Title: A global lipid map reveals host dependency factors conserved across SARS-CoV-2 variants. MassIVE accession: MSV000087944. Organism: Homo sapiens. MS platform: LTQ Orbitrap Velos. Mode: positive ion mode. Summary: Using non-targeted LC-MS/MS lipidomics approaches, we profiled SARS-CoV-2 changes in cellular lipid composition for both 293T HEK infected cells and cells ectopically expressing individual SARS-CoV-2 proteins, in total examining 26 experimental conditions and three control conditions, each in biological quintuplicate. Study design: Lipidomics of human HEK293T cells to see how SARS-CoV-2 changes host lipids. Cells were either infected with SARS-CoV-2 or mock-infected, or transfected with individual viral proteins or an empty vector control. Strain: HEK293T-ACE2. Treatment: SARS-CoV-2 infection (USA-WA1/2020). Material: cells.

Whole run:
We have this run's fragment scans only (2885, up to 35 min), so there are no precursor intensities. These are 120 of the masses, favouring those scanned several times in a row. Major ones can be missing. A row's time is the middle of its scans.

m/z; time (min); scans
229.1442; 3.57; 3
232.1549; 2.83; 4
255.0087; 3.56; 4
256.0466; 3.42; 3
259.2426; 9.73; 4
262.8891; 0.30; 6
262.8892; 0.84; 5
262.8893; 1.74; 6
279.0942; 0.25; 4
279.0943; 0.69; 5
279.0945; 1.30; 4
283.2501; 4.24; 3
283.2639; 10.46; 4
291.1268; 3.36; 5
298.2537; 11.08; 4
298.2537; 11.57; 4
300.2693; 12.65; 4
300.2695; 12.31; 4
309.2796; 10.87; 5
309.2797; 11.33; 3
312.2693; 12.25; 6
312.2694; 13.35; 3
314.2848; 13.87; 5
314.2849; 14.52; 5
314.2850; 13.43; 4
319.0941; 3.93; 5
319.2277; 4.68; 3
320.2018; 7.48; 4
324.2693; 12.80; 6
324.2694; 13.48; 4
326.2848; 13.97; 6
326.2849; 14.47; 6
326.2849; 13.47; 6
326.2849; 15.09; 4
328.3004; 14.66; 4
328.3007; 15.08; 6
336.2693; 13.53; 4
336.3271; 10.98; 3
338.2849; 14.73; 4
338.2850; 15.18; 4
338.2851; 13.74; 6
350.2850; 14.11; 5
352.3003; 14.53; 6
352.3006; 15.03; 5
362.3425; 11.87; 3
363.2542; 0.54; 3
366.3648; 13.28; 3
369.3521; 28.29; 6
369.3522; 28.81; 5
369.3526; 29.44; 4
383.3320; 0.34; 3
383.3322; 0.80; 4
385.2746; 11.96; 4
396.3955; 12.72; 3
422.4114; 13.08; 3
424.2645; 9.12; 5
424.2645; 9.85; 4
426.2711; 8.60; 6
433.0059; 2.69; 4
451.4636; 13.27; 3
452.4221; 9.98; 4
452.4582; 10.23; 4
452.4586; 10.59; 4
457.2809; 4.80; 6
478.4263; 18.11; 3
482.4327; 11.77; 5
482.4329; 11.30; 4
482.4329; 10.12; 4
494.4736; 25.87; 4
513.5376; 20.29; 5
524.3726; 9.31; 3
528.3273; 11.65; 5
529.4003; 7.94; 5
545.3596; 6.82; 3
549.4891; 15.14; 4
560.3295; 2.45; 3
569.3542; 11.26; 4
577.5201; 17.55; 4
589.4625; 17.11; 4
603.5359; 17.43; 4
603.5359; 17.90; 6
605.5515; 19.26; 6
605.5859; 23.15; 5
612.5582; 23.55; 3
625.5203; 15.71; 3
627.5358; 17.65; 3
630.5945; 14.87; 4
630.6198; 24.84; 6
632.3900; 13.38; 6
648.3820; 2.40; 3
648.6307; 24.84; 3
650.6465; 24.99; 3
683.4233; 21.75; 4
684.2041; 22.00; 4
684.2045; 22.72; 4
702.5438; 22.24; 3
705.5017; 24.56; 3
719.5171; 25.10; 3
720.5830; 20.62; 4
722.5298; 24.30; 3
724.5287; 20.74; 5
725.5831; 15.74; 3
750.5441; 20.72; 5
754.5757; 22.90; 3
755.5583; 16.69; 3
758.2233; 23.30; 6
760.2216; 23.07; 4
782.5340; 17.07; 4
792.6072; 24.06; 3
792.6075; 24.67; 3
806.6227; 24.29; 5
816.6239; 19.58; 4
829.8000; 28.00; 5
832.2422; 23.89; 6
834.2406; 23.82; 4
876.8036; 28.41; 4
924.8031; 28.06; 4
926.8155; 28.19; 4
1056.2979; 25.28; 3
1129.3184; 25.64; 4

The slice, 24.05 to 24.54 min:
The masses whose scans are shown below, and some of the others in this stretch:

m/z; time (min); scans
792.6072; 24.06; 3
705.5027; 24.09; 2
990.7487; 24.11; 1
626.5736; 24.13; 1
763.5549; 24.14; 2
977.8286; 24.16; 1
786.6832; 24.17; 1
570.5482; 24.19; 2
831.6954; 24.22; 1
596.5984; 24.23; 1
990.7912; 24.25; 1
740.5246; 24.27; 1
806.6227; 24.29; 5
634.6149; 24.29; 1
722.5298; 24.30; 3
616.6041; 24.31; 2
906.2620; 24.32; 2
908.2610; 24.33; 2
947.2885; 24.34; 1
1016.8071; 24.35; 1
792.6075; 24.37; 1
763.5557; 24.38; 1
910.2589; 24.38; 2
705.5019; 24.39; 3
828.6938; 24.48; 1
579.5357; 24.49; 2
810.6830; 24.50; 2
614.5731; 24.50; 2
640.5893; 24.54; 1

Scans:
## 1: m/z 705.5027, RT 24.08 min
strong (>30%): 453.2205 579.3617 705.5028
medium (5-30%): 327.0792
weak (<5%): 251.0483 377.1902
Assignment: Best ion formula, uncertain: C45H70O4P+. This scan alone may not settle the call. Estimated probability 0.71.
Peak assignments:
- m/z 327.0792 C18H16O4P+
- m/z 453.2205 C27H34O4P+
- m/z 579.3617 C36H52O4P+ loss of C9H18
- m/z 705.5028 precursor
Candidates for C45H69O4P [M+H]+, with the chance of each:
- 0.05 tris(4-nonylphenyl) phosphate, CCCCCCCCCc1ccc(OP(=O)(Oc2ccc(CCCCCCCCC)cc2)Oc2ccc(CCCCCCCCC)cc2)cc1
- 0.05 tris(2-nonylphenyl) phosphate, CCCCCCCCCc1ccccc1OP(=O)(Oc1ccccc1CCCCCCCCC)Oc1ccccc1CCCCCCCCC
- 0.90 not listed

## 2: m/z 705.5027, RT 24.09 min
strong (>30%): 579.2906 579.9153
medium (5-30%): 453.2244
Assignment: Best ion formula, uncertain: C45H70O4P+. This scan alone may not settle the call. Much of the strong signal is not assigned to this ion.

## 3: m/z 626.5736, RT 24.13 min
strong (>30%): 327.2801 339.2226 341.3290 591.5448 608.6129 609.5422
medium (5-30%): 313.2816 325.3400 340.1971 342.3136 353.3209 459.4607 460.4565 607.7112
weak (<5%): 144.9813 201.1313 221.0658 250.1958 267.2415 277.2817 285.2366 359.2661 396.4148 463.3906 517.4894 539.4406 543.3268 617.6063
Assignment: Best ion formula, uncertain: C38H76NO5+.

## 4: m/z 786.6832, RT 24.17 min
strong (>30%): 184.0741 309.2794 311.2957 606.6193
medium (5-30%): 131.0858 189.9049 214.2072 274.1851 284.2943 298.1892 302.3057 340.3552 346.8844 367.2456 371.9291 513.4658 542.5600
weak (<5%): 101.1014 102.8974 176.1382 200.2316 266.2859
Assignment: Neutral losses: C6H12O6 to 606.6193. Low-mass fragments fit 131.0858 C10H11+. No formula scored well. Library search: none.

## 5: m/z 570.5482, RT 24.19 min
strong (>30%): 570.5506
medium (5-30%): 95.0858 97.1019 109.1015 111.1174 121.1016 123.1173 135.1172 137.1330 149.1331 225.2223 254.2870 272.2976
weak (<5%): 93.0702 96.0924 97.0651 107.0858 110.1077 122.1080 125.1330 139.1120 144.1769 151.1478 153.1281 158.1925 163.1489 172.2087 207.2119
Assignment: Low-mass fragments fit 163.1489 C12H19+, 153.1281 C10H17O+, 149.1331 C11H17+, 139.1120 C9H15O+, 137.1330 C10H17+, 135.1172 C10H15+, 125.1330 C9H17+, 123.1173 C9H15+, 121.1016 C9H13+, 111.1174 C8H15+, 109.1015 C8H13+, 107.0858 C8H11+, 97.1019 C7H13+, 97.0651 C6H9O+, 95.0858 C7H11+, 93.0702 C7H9+. Ranked ion formulas (unconfirmed): C35H72NO4+ 0.41. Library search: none.

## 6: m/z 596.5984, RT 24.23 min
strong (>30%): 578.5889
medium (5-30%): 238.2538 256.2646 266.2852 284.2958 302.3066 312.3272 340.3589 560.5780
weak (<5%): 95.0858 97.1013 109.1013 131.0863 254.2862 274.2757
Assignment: Probably Cer 38:0;O2, C38H77NO3, as [M+H]+. Estimated probability 0.82.
Peak assignments:
- m/z 238.2538 C16H32N+
- m/z 256.2646 C16H34NO+
- m/z 266.2852 C18H36N+
- m/z 284.2958 C18H38NO+
- m/z 302.3066 C18H40NO2+
- m/z 312.3272 C20H42NO+
- m/z 340.3589 C22H46NO+
- m/z 560.5780 C38H74NO+ loss of 2 H2O
- m/z 578.5889 C38H76NO2+ loss of H2O

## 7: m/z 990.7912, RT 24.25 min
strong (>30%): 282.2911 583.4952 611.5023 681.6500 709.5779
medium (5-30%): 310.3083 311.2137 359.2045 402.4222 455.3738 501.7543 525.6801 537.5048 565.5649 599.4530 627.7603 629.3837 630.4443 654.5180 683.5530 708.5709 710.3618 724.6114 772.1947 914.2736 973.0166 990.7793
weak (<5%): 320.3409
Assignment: Best ion formula, uncertain: C59H109NO8P+. Estimated probability 0.58.
Peak assignments:
- m/z 455.3738 C27H51O5+
- m/z 611.5023 C33H72O7P+
- m/z 683.5530 C44H76O3P+
- m/z 708.5709 C42H79NO5P+
Candidates for C59H108NO8P [M+H]+, with the chance of each:
- 0.04 CCC=CCC=CCC=CCC=CCCCCC(=O)OC(COC=CCCCCCCCCCCCCCCCC)COP(=O)(O)OCCNC(=O)CCCCCCCCCCCCCCCCC
- 0.04 CCC=CCC=CCC=CCC=CCCCCCCC(=O)OC(COC=CCCCCCCCCCCCCCC)COP(=O)(O)OCCNC(=O)CCCCCCCCCCCCCCCCC
- 0.03 CCCCC=CCCCCCCCCCCC=COCC(COP(=O)(O)OCCNC(=O)CCCCCCCCCCCCCCCCC)OC(=O)CCCCC=CCC=CCC=CCCCCC
- 0.03 CCCCCC=CCC=CCC=CCC=CCCCCCC(=O)OC(COC=CCCCCCCCCCCCC)COP(=O)(O)OCCNC(=O)CCCCCCCCCCCCCCCCC
- 0.86 not listed

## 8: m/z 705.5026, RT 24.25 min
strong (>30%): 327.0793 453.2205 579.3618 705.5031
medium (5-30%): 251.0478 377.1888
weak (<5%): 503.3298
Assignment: Ranked ion formulas (unconfirmed): C45H70O4P+ 0.19. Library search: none.

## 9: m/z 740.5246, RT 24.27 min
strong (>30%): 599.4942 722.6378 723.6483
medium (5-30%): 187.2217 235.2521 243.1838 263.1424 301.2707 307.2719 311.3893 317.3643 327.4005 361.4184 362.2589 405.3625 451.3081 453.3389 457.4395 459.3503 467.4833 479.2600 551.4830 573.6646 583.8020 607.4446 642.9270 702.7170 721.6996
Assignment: Best ion formula, uncertain: C41H75NO8P+.

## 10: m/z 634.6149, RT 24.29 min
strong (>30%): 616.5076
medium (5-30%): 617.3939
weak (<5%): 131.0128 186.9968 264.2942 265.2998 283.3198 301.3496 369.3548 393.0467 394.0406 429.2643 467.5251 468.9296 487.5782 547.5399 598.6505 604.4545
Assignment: Best ion formula, uncertain: C41H80NO3+. This scan alone may not settle the call. Much of the strong signal is not assigned to this ion.

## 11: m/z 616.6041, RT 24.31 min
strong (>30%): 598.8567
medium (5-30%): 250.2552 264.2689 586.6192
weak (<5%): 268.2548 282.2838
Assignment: Best ion formula, uncertain: C41H78NO2+. Much of the strong signal is not assigned to this ion.

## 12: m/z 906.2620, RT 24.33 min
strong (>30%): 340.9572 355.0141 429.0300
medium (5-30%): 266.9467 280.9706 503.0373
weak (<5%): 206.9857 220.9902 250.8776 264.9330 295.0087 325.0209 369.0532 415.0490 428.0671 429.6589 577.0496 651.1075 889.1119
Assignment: Likely siloxane background ion. This scan alone may not settle the call. Estimated probability 0.93.

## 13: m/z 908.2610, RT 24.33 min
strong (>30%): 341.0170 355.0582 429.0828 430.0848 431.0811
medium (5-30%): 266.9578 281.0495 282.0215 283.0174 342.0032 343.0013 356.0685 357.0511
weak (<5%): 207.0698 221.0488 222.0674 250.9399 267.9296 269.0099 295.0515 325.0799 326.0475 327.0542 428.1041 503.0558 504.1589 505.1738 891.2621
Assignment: Likely siloxane background ion. This scan alone may not settle the call. Estimated probability 0.93.

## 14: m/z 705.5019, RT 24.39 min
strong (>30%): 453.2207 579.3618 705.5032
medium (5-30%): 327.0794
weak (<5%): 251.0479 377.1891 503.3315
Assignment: Ranked ion formulas (unconfirmed): C45H70O4P+ 0.26; C35H69N4O10+ 0.10. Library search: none.

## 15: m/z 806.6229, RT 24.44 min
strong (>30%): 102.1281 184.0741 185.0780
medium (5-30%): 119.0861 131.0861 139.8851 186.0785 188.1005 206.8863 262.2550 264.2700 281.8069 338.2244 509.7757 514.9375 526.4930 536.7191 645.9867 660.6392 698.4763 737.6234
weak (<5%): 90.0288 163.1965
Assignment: Low-mass fragments fit 131.0861 C10H11+, 119.0861 C9H11+, 102.1281 C6H16N+. No formula scored well. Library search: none.

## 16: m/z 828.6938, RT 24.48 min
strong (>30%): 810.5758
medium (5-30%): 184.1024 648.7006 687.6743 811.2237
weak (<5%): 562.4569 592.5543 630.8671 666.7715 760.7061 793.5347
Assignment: Best ion formula, uncertain: C48H94NO9+. This scan alone may not settle the call. Much of the strong signal is not assigned to this ion.

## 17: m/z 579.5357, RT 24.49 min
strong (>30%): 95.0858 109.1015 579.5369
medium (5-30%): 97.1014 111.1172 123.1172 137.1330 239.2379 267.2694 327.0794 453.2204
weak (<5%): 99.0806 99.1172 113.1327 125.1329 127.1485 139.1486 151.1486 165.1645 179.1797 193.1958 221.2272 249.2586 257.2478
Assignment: Best ion formula, uncertain: C37H71O4+.
Peak assignments:
- m/z 95.0858 C7H11+
- m/z 97.1014 C7H13+
- m/z 99.1172 C7H15+
- m/z 109.1015 C8H13+
- m/z 111.1172 C8H15+
- m/z 123.1172 C9H15+
- m/z 125.1329 C9H17+
- m/z 137.1330 C10H17+
- m/z 151.1486 C11H19+
- m/z 165.1645 C12H21+
- m/z 221.2272 C16H29+
- m/z 239.2379 C16H31O+
- m/z 249.2586 C18H33+
- m/z 267.2694 C18H35O+
- m/z 579.5369 precursor

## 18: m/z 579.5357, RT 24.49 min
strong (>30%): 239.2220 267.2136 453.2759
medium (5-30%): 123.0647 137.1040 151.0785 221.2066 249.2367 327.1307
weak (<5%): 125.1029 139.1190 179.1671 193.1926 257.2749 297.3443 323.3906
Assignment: Composition C37H71O4+; not identified further. This scan alone may not settle the call. Much of the strong signal is not assigned to this ion.

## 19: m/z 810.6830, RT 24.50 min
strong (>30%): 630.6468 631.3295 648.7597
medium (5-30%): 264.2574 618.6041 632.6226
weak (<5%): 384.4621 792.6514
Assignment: Best ion formula, uncertain: C48H92NO8+. Much of the strong signal is not assigned to this ion.

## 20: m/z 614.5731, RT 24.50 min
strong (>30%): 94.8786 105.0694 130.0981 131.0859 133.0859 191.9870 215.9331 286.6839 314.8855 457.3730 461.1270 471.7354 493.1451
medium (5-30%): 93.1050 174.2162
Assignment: Best ion formula, uncertain: C37H76NO5+.

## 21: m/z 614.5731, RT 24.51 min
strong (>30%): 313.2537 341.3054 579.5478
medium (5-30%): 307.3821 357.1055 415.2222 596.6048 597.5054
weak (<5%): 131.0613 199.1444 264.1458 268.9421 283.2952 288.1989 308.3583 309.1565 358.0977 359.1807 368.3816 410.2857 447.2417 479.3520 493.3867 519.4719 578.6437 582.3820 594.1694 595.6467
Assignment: Best ion formula, uncertain: C37H76NO5+.

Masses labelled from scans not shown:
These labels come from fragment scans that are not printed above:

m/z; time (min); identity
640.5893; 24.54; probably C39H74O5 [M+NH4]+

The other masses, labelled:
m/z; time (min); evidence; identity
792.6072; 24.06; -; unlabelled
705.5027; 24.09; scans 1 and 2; tentatively C45H70O4P+
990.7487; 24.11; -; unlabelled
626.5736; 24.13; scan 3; tentatively C38H76NO5+
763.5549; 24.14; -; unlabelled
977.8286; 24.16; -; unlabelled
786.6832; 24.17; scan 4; unlabelled
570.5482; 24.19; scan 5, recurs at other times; unlabelled (perhaps background, or a peak's tail)
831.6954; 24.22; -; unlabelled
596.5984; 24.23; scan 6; likely Cer 38:0;O2, C38H77NO3 [M+H]+
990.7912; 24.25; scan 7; tentatively C59H109NO8P+
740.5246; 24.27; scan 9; tentatively C41H75NO8P+
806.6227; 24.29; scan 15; unlabelled
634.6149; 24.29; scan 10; tentatively C41H80NO3+ (the spectrum may be mixed)
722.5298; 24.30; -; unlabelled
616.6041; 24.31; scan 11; tentatively C41H78NO2+ (the spectrum may be mixed)
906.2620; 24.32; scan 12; probably a siloxane background ion
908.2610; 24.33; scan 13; probably a siloxane background ion
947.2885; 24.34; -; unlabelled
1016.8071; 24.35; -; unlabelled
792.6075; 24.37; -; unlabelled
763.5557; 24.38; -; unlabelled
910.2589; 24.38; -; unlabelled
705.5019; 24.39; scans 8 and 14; unlabelled
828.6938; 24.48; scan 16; tentatively C48H94NO9+ (the spectrum may be mixed)
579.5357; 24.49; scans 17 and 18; tentatively C37H71O4+
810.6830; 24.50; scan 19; tentatively C48H92NO8+ (the spectrum may be mixed)
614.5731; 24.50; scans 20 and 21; tentatively C37H76NO5+